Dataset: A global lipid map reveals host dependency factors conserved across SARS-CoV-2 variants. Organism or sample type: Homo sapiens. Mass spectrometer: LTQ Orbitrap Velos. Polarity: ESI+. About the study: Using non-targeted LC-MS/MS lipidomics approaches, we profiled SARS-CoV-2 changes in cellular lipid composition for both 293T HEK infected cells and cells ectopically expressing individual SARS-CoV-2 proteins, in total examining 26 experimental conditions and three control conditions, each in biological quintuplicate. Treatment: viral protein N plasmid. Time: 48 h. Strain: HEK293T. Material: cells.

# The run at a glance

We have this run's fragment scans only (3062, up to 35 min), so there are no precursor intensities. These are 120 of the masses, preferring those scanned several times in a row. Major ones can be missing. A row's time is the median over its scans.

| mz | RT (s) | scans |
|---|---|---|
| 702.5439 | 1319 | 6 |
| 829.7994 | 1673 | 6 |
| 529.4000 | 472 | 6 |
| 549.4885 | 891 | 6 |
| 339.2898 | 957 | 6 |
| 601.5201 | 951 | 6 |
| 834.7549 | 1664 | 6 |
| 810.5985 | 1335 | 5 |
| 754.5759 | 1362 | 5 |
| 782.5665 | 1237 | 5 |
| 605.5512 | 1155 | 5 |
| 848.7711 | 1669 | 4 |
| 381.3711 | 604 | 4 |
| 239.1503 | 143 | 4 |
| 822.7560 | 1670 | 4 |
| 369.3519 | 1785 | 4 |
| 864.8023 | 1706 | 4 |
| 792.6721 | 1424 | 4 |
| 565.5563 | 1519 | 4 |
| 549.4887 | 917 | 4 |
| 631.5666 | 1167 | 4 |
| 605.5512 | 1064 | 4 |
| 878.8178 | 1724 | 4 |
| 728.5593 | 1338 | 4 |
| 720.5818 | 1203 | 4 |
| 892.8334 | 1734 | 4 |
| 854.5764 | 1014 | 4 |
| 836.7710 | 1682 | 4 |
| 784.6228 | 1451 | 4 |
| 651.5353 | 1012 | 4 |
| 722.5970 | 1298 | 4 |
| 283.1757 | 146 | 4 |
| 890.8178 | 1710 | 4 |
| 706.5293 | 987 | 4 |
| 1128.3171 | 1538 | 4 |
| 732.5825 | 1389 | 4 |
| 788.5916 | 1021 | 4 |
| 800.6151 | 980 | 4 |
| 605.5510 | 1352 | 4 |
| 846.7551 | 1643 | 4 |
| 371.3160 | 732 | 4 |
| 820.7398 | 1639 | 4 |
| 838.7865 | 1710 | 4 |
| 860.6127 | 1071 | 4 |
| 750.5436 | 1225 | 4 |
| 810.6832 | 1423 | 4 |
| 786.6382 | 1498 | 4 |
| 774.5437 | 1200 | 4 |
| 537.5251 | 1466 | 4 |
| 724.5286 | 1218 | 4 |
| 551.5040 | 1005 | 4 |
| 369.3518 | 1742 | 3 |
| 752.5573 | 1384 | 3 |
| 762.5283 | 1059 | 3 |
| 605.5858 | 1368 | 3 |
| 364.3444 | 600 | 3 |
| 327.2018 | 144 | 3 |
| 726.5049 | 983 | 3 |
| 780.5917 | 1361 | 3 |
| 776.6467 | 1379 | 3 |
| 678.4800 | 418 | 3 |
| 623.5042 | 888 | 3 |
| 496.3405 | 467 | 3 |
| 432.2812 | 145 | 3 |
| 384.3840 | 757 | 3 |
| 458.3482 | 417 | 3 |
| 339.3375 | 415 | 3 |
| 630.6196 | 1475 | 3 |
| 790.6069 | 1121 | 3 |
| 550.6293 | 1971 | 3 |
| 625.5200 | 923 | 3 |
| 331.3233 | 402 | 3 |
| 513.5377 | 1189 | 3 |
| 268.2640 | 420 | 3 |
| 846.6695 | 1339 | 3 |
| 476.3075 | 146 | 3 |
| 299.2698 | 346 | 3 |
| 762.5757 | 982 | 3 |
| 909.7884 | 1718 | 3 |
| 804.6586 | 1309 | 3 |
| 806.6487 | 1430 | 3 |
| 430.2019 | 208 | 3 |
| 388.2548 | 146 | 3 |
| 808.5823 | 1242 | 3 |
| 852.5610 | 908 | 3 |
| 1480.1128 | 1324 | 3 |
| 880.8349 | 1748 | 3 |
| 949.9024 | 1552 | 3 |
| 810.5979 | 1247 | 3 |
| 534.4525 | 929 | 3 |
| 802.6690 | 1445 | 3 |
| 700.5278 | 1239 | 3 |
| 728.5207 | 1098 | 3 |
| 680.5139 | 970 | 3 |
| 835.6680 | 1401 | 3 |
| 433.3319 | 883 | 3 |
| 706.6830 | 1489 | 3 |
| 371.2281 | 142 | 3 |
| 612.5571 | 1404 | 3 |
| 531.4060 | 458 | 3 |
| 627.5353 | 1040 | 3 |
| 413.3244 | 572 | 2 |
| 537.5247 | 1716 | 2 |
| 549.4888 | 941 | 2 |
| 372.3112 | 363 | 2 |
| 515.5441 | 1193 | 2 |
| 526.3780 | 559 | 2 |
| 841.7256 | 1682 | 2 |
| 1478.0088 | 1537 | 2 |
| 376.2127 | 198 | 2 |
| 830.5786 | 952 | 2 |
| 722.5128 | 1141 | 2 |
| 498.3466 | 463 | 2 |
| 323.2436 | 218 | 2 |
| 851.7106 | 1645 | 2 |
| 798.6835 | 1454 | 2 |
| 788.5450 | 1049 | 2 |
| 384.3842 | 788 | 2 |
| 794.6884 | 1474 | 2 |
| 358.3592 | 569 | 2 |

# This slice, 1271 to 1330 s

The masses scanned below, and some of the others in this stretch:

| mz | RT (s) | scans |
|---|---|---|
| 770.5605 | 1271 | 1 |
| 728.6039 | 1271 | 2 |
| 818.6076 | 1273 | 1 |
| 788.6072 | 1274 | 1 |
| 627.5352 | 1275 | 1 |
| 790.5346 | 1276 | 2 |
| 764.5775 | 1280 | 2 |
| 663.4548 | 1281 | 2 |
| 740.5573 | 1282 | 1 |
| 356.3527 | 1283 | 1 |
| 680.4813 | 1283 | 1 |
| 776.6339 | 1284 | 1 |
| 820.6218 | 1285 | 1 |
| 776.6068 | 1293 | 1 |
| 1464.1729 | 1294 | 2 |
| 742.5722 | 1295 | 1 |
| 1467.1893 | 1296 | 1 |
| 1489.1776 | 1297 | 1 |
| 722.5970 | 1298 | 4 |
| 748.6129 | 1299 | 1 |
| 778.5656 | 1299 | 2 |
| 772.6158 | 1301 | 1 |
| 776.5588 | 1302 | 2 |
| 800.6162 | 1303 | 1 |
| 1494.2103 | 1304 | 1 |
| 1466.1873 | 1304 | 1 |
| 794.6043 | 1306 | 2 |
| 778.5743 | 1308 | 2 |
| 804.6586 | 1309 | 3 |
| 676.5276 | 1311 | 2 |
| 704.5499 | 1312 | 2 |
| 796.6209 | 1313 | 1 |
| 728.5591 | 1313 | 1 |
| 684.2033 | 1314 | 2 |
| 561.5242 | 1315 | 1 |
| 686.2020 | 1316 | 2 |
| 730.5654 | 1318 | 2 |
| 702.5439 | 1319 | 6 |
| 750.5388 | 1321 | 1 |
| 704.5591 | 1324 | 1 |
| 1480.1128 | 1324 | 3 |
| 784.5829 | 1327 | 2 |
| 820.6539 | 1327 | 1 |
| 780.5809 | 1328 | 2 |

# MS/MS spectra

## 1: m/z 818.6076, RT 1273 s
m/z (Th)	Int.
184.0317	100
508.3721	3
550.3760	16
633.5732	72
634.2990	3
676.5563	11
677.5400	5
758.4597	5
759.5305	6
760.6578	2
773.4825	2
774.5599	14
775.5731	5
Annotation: Likely the lipid PC O-40:7 (C48H84NO7P, [M+H]+). This scan alone may not settle the call. Estimated probability 0.76.
Fragment ions:
  676.5563: C42H77O4P+•

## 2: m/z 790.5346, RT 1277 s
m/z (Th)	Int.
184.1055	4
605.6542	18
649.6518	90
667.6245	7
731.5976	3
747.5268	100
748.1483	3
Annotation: Ion formula probably C43H78NNaO8P+. This scan alone may not settle the call. Much of the strong signal is not assigned to this ion.

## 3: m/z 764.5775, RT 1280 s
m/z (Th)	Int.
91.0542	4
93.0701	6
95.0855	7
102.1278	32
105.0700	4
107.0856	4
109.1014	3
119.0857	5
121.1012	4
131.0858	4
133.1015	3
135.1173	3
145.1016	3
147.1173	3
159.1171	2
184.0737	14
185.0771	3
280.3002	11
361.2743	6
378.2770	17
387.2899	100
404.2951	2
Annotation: Fragments with one fitting formula: 119.0857 C9H11+, 102.1278 C6H16N+, 95.0855 C7H11+, 93.0701 C7H9+.

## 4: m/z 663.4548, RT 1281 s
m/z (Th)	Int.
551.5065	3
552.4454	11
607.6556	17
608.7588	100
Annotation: Ion formula C42H64O4P+; adduct and structure open. This scan alone may not settle the call. Much of the strong signal is not assigned to this ion.

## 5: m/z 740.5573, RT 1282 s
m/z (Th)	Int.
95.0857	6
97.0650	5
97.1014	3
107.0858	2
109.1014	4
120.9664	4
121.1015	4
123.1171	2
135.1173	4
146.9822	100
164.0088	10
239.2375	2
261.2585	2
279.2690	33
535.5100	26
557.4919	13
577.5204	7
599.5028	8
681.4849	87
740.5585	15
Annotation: Likely formula C40H80NO7P ([M+Na]+, ion C40H80NNaO7P+). Estimated probability 0.88. Likely class: Glycerophospholipids.
Fragment ions:
  95.0857: C7H11+
  97.0650: C6H9O+
  109.1014: C8H13+
  135.1173: C10H15+
  146.9822: C2H5NaO4P+
  164.0088: C2H8NNaO4P+
  279.2690: C19H35O+
  535.5100: C35H67O3+
  577.5204: C37H69O4+
  681.4849: C37H71NaO7P+
  740.5585: C40H80NNaO7P+ (precursor)

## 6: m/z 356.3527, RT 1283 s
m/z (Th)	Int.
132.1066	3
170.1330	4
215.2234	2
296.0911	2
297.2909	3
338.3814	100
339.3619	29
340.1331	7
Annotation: Ion formula C22H46NO2+; adduct and structure open. Much of the strong signal is not assigned to this ion.

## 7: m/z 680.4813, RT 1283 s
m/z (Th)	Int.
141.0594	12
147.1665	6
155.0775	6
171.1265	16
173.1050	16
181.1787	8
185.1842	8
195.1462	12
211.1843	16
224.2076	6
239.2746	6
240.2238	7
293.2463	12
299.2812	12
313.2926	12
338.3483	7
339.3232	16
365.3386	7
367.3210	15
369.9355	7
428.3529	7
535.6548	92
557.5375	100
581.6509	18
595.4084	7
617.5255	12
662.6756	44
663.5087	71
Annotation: Ion formula probably C42H67NO4P+. This ion alone may not settle the call. Much of the strong signal is not assigned to this ion.

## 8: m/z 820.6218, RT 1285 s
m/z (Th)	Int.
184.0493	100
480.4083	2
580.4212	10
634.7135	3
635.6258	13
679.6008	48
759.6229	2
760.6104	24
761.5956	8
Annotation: Ion formula probably C48H87NO7P+. Estimated probability 0.68.

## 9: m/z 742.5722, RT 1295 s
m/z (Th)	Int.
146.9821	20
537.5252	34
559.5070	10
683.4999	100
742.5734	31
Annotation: Likely formula C40H82NO7P ([M+Na]+, ion C40H82NNaO7P+). Estimated probability 0.95. Likely class: Glycerophospholipids.
Fragment ions:
  146.9821: C2H5NaO4P+
  537.5252: C35H69O3+
  559.5070: C35H68NaO3+
  683.4999: C37H73NaO7P+
  742.5734: C40H82NNaO7P+ (precursor)

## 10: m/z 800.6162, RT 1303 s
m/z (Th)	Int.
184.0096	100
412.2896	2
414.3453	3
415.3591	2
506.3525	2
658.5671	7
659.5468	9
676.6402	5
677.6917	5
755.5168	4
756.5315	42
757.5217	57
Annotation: Ion formula C45H87NO8P+; adduct and structure open. This scan alone may not settle the call.

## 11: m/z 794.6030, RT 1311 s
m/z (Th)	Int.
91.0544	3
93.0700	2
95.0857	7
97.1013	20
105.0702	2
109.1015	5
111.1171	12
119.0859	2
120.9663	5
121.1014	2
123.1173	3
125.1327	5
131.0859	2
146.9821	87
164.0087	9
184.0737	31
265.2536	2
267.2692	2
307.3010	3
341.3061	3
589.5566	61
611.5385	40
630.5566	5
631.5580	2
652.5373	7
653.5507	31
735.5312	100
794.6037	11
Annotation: A weak lead: PC O-36:2, C44H86NO7P, [M+Na]+. Estimated probability 0.64.
Fragment ions:
  95.0857: C7H11+
  97.1013: C7H13+
  109.1015: C8H13+
  111.1171: C8H15+
  125.1327: C9H17+
  146.9821: C2H5NaO4P+
  164.0087: C2H8NNaO4P+
  589.5566: C39H73O3+
  735.5312: C41H77NaO7P+
  794.6037: C44H86NNaO7P+ (precursor)

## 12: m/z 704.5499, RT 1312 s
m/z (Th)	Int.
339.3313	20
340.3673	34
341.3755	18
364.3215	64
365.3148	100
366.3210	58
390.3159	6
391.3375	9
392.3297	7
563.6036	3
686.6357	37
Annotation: Ion formula probably C39H77NO7P+. What was isolated is the M+2 isotope of that ion.

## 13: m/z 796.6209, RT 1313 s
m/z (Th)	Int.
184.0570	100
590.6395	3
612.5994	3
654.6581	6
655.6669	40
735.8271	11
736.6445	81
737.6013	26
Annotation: Ion formula probably C46H87NO7P+. This scan alone may not settle the call.

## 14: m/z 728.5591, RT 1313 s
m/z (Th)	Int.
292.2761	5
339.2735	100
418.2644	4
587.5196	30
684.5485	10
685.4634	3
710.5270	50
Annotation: Ion formula probably C41H79NO7P+. This scan alone may not settle the call.

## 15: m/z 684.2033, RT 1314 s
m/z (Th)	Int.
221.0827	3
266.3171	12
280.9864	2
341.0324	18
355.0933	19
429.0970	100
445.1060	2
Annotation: Likely siloxane background ion. This scan alone may not settle the call. Estimated probability 0.93.

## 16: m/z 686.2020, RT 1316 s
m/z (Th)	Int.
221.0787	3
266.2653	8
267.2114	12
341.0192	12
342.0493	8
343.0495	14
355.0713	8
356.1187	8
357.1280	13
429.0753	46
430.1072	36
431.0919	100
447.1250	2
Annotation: Likely siloxane background ion. This scan alone may not settle the call. Estimated probability 0.93.

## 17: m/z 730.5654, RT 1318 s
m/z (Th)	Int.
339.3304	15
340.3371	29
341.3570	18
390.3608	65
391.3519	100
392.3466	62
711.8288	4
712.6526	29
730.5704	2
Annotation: Ion formula probably C41H79NO7P+. What was isolated is the M+2 isotope of that ion.

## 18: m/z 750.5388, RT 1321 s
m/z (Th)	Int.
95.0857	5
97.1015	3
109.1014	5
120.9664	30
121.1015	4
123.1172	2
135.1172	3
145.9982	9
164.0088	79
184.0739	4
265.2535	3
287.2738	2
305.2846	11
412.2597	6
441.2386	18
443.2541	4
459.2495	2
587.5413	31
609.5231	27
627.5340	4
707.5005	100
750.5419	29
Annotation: Fragments with one fitting formula: 95.0857 C7H11+. Ranked ion formulas (unconfirmed): C41H78NNaO7P+, score 0.09. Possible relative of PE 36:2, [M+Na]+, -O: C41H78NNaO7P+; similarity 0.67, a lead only.

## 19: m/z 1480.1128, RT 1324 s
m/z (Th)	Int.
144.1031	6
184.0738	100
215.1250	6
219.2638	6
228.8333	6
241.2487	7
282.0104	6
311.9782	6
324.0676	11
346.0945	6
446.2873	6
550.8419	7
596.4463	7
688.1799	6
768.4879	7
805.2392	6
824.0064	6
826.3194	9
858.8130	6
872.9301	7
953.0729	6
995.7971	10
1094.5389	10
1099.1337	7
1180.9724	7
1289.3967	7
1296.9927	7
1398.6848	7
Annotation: Ion formula probably C84H157N2O14P2+.
Fragment ions:
  144.1031: C7H14NO2+
  184.0738: C5H15NO4P+
  446.2873: C19H45NO8P+

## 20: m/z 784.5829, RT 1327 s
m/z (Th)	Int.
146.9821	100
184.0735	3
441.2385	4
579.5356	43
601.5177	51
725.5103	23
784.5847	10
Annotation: Ion formula probably C42H84NNaO8P+. Estimated probability 0.63. Likely class: Glycerophospholipids.
Fragment ions:
  146.9821: C2H5NaO4P+
  441.2385: C21H39NaO6P+
  579.5356: C37H71O4+
  725.5103: C39H75NaO8P+
  784.5847: C42H84NNaO8P+ (precursor)

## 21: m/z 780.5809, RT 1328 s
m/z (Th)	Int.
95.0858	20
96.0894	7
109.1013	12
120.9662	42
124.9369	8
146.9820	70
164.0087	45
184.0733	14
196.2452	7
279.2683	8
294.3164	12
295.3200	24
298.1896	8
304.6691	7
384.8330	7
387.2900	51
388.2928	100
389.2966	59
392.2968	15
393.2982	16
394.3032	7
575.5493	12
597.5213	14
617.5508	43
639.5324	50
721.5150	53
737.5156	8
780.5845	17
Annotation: Fragments with one fitting formula: 109.1013 C8H13+, 95.0858 C7H11+.

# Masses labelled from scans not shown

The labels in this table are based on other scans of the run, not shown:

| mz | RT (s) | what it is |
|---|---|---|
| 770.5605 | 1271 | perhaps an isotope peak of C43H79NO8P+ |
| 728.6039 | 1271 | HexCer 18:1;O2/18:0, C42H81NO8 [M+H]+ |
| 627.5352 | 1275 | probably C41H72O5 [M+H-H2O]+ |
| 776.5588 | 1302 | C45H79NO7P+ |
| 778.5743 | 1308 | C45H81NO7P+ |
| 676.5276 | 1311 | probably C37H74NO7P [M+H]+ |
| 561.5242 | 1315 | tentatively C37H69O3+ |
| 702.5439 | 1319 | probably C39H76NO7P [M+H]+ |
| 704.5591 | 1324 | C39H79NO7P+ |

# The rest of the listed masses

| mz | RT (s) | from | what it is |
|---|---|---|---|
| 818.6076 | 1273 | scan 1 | likely PC O-40:7, C48H84NO7P [M+H]+ |
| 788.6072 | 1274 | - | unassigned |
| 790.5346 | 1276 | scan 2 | tentatively C43H78NNaO8P+ (the spectrum may be mixed) |
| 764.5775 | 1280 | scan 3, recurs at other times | unassigned (perhaps background, or a peak's tail) |
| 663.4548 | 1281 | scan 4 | probably C42H64O4P+ (the spectrum may be mixed) |
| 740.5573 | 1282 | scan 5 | probably C40H80NO7P [M+Na]+ |
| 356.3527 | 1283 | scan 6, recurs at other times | probably C22H46NO2+ (the spectrum may be mixed) (perhaps background, or a peak's tail) |
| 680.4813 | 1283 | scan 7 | tentatively C42H67NO4P+ (the spectrum may be mixed) |
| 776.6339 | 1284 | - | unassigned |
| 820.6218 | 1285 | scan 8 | tentatively C48H87NO7P+ |
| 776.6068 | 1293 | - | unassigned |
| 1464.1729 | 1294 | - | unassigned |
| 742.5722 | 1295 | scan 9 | probably C40H82NO7P [M+Na]+ |
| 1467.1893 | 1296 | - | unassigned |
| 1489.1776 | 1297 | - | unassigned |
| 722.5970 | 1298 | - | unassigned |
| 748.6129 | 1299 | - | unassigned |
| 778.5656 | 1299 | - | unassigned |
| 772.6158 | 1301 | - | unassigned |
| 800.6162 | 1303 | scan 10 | probably C45H87NO8P+ |
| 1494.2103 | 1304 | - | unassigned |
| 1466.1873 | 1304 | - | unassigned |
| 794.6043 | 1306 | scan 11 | tentatively PC O-36:2, C44H86NO7P [M+Na]+ |
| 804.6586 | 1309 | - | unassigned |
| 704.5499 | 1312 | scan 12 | perhaps an isotope peak of C39H77NO7P+ |
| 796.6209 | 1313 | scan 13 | tentatively C46H87NO7P+ |
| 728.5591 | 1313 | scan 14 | tentatively C41H79NO7P+ |
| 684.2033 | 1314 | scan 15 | probably a siloxane background ion |
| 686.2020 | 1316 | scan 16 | probably a siloxane background ion |
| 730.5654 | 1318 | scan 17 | perhaps an isotope peak of C41H79NO7P+ |
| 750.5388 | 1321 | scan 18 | unassigned |
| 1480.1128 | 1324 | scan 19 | tentatively C84H157N2O14P2+ |
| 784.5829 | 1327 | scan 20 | tentatively C42H84NNaO8P+ |
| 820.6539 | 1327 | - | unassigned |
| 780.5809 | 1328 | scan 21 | unassigned |